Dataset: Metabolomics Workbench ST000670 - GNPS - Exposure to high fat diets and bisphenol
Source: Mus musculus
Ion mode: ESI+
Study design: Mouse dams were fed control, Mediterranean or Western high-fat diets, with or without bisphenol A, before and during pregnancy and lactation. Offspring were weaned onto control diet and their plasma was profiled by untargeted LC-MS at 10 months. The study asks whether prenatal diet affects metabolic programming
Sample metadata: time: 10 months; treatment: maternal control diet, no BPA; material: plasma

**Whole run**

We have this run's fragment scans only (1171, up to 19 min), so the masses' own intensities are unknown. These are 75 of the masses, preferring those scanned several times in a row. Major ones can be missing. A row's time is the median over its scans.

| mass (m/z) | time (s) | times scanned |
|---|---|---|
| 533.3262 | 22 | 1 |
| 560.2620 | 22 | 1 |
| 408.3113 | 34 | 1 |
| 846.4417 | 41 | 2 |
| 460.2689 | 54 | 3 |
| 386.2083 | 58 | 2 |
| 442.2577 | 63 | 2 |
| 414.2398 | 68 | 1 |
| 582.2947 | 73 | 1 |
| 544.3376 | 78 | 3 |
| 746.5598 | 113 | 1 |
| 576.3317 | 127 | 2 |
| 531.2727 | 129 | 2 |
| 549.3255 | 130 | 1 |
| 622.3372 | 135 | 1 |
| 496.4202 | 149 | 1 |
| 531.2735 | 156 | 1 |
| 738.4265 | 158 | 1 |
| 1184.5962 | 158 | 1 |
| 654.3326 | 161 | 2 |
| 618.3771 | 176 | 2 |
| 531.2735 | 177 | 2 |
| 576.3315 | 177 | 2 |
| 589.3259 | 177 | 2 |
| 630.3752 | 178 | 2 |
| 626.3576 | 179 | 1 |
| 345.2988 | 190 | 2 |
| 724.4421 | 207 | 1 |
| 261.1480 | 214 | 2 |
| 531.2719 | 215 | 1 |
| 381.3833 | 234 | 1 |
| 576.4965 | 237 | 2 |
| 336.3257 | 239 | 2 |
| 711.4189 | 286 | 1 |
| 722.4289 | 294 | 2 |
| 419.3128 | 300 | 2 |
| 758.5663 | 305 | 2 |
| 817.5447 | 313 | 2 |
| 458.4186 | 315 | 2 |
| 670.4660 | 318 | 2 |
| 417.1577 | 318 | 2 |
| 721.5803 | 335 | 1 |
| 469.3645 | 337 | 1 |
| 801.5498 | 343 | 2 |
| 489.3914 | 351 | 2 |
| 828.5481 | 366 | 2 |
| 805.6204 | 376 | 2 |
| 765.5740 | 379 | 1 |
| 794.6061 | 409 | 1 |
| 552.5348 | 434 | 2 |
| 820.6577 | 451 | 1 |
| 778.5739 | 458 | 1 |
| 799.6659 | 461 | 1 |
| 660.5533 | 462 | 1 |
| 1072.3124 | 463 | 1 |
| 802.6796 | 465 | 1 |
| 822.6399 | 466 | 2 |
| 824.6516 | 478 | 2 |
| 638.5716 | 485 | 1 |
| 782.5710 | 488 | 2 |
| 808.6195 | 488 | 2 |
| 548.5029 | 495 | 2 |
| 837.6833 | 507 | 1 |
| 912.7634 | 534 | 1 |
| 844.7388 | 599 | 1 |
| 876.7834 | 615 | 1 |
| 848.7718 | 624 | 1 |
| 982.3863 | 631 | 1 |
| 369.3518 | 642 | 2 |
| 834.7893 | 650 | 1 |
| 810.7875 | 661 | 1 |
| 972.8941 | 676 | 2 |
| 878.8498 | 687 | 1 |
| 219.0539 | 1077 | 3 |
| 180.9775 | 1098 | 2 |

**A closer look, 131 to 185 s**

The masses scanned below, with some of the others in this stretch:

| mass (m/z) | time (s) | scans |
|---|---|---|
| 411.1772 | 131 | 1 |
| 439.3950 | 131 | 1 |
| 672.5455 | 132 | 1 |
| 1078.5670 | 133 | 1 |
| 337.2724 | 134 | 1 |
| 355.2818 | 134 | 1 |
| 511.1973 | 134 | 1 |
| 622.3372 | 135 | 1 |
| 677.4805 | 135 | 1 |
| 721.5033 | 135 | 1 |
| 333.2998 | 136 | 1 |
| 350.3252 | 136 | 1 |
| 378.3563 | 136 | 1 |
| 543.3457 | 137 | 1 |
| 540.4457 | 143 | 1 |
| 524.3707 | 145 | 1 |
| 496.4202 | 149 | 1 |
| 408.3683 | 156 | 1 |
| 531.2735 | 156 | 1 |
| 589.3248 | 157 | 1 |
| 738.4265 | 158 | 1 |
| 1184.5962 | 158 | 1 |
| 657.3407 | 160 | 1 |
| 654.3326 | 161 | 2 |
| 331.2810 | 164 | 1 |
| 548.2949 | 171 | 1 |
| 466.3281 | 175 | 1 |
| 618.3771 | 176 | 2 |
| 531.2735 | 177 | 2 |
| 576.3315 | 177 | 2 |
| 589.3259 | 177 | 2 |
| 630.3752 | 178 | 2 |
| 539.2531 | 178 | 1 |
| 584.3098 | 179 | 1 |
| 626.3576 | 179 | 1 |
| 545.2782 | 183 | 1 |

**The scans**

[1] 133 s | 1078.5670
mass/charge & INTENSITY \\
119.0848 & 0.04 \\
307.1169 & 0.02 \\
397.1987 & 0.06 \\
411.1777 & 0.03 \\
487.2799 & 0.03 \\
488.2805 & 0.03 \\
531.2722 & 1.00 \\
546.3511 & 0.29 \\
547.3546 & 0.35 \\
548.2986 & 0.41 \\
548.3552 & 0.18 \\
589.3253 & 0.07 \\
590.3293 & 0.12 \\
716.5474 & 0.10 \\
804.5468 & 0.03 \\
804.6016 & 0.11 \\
Tentative composition C66H80NO12+. This ion alone may not settle the call. Much of the strong signal is not assigned to this ion.

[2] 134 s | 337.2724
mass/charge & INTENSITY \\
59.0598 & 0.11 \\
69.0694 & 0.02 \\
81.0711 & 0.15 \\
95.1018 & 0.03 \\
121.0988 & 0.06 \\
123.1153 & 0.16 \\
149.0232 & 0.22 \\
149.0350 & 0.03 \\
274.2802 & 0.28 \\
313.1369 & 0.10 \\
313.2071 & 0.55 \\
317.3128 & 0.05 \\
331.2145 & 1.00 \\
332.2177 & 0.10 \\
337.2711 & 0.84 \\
Composition C21H37O3+; not identified further. A better scan would help confirm this. Much of the strong signal is not assigned to this ion.

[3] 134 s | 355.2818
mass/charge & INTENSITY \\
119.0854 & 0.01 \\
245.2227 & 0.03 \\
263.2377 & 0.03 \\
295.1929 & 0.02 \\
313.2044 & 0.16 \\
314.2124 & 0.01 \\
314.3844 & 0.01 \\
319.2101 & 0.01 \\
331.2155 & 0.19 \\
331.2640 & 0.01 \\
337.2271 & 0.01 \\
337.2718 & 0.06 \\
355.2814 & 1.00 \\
Composition C19H40NaO4+; not identified further. This ion alone may not settle the call.

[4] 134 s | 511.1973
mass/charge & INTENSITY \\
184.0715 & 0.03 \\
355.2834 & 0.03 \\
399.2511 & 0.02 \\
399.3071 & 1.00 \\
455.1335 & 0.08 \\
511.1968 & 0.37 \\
Tentative composition C23H38NaO7P2+. This ion alone may not settle the call. Much of the strong signal is not assigned to this ion.

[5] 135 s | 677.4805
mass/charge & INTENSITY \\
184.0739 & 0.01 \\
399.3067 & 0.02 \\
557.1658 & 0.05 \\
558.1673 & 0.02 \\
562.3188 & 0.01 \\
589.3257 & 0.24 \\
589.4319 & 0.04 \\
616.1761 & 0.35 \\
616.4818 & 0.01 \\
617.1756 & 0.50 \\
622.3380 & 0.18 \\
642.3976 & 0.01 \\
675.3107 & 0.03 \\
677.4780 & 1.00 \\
Composition C34H70NaO11+; not identified further. This ion alone may not settle the call. Much of the strong signal is not assigned to this ion.

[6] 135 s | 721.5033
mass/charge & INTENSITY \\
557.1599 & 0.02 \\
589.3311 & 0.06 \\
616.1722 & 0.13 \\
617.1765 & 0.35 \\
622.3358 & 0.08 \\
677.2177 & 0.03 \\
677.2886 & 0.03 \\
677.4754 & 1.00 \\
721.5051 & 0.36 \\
Tentative composition C36H74NaO12+. This ion alone may not settle the call.

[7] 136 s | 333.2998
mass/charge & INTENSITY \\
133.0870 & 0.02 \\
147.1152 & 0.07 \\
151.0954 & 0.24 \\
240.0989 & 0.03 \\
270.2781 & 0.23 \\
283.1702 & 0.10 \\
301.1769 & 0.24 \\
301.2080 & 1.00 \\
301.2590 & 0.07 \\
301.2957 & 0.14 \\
Composition C19H41O4+; not identified further. A better scan would help confirm this. Much of the strong signal is not assigned to this ion.

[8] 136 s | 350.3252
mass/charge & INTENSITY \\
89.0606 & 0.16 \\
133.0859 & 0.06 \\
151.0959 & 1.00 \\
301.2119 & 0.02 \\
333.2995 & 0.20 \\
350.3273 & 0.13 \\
[M+NH4]+ of C19H40O4; a weak lead is 2-[2-(2-tridecoxyethoxy)ethoxy]ethanol, CCCCCCCCCCCCCOCCOCCOCCO or something close to it. Likely class: Organooxygen compounds.
Peaks:
- 151.0959 = C6H15O4+
- 333.2995 = C19H41O4+ (loss of NH3)
- 350.3273 = precursor

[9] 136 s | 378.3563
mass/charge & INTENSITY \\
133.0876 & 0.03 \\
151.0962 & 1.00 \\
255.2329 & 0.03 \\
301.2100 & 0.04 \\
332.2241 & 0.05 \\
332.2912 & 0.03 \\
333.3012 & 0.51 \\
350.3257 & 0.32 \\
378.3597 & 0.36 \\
Likely formula C21H44O4 ([M+NH4]+, ion C21H48NO4+).
Chance of each structure for C21H44O4 [M+NH4]+:
- 2-[2-(2-pentadecoxyethoxy)ethoxy]ethanol, CCCCCCCCCCCCCCCOCCOCCOCCO 42%
- something else 58%
Peaks:
- 151.0962 = C6H15O4+
- 333.3012 = C19H41O4+ (loss of C2H7N)
- 378.3597 = precursor

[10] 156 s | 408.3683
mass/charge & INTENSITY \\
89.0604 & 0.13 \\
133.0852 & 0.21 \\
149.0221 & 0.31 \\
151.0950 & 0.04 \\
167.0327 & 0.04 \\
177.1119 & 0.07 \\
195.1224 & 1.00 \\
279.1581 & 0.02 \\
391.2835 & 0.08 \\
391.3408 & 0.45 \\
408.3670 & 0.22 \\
Likely formula C22H46O5 ([M+NH4]+, ion C22H50NO5+). Likely class: Organooxygen compounds.
Chance of each structure for C22H46O5 [M+NH4]+:
- 2-[2-[2-(2-tetradecoxyethoxy)ethoxy]ethoxy]ethanol, CCCCCCCCCCCCCCOCCOCCOCCOCCO 50%
- something else 50%
Peaks:
- 195.1224 = C8H19O5+
- 391.3408 = C22H47O5+ (loss of NH3)
- 408.3670 = precursor

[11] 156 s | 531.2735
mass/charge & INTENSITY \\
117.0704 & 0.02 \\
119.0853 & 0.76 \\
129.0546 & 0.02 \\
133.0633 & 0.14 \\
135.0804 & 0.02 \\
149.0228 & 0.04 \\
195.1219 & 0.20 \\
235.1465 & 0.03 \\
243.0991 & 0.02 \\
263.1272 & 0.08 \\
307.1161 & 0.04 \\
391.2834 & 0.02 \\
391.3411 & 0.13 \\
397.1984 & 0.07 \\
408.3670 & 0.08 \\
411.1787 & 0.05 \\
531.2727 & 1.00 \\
Tentative composition C33H39O6+. This ion alone may not settle the call.
Peaks:
- 119.0853 = C9H11+
- 149.0228 = C8H5O3+
- 195.1219 = C8H19O5+
- 263.1272 = C15H19O4+
- 307.1161 = C16H19O6+
- 397.1984 = C24H29O5+
- 411.1787 = C24H27O6+
- 531.2727 = precursor

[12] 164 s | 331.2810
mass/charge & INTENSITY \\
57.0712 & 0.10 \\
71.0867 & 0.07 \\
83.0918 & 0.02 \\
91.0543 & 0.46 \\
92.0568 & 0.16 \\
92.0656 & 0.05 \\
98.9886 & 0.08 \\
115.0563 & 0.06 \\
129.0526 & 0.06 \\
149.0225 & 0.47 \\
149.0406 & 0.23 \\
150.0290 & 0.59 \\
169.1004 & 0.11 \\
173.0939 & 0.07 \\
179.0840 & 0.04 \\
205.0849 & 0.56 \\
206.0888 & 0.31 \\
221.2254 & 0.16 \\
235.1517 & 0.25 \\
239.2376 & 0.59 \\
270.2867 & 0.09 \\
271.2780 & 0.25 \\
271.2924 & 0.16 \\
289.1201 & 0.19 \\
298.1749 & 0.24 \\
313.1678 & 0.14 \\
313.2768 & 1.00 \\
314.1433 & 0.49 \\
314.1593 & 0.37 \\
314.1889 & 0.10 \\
Fragments with one fitting formula: 91.0543 C7H7+. Possible markers: 91.0543 (benzyl or tropylium).

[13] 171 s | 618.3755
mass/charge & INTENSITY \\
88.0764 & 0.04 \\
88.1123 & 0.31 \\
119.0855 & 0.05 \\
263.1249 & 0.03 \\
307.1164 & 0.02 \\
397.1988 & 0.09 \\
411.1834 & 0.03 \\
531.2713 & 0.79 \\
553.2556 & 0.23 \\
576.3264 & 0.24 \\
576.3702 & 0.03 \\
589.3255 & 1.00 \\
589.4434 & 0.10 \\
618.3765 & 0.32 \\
Precursor loses C3H6 to 576.3264. Fragments with one fitting formula: 88.1123 C5H14N+.

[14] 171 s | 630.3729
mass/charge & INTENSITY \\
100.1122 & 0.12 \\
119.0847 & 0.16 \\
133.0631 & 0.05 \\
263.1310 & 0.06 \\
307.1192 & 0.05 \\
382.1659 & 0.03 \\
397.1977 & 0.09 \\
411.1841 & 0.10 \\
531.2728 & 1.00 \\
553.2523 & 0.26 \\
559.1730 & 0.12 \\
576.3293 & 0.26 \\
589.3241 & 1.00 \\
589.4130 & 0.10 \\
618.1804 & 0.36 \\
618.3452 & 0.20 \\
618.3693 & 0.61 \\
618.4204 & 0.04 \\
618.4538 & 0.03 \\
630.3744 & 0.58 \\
Fragments with one fitting formula: 119.0847 C9H11+, 100.1122 C6H14N+.

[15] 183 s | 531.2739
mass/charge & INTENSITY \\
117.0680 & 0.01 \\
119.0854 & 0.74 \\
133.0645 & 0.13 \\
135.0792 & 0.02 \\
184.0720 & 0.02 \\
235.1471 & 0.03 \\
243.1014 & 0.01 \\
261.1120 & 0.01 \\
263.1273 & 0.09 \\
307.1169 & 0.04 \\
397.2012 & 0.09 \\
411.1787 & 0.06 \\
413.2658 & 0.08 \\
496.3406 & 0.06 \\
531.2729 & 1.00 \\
Tentative composition C33H39O6+. This ion alone may not settle the call.
Peaks:
- 119.0854 = C9H11+
- 133.0645 = C9H9O+
- 263.1273 = C15H19O4+
- 307.1169 = C16H19O6+
- 397.2012 = C24H29O5+
- 411.1787 = C24H27O6+
- 531.2729 = precursor

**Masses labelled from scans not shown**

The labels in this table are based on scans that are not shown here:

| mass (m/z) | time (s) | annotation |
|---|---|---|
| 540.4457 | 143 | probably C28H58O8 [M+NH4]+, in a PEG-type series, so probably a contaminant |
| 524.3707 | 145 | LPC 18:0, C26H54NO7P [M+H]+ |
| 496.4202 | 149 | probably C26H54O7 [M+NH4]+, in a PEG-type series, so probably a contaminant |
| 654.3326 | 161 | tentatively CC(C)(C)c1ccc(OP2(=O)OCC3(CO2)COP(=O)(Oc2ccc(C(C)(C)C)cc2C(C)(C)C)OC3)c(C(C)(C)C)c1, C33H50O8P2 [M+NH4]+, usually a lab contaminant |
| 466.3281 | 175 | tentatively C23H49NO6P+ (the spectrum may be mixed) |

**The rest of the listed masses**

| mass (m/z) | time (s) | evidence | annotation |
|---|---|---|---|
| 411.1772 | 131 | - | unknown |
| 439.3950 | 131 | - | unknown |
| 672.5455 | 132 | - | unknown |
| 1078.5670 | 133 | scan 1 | tentatively C66H80NO12+ (the spectrum may be mixed) |
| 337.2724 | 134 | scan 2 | probably C21H37O3+ (the spectrum may be mixed) |
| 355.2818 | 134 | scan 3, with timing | probably [M+Na]+ of the molecule that gives 350.3252 (tentatively 2-[2-(2-tridecoxyethoxy)ethoxy]ethanol or an isomer), usually a lab contaminant |
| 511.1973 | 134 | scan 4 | tentatively C23H38NaO7P2+ (the spectrum may be mixed) |
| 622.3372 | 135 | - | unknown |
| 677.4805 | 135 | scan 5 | probably C34H70NaO11+ (the spectrum may be mixed) |
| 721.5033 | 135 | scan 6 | tentatively C36H74NaO12+ |
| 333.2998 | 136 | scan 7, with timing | probably [M+H]+ of the molecule that gives 350.3252 (tentatively 2-[2-(2-tridecoxyethoxy)ethoxy]ethanol or an isomer), usually a lab contaminant |
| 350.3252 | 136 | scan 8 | tentatively 2-[2-(2-tridecoxyethoxy)ethoxy]ethanol or an isomer, C19H40O4 [M+NH4]+, usually a lab contaminant |
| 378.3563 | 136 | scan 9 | probably C21H44O4 [M+NH4]+ |
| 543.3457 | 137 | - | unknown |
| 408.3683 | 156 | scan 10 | probably C22H46O5 [M+NH4]+, in a PEG-type series, so probably a contaminant |
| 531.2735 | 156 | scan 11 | tentatively C33H39O6+ |
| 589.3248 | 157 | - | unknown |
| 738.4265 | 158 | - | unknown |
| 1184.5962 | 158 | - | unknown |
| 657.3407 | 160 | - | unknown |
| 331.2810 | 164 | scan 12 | unknown |
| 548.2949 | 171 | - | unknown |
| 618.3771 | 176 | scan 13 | unknown |
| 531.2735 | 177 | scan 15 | tentatively C33H39O6+ |
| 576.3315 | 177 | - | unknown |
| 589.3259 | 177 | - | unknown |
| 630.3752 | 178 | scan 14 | unknown |
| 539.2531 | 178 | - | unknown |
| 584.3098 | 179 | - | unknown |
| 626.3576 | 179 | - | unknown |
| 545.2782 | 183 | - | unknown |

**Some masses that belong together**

- At 136 s, 3 masses probably come from one molecule, tentatively 2-[2-(2-tridecoxyethoxy)ethoxy]ethanol or an isomer (C19H40O4), usually a lab contaminant: 350.3252 [M+NH4]+, 333.2998 [M+H]+ and 355.2818 [M+Na]+.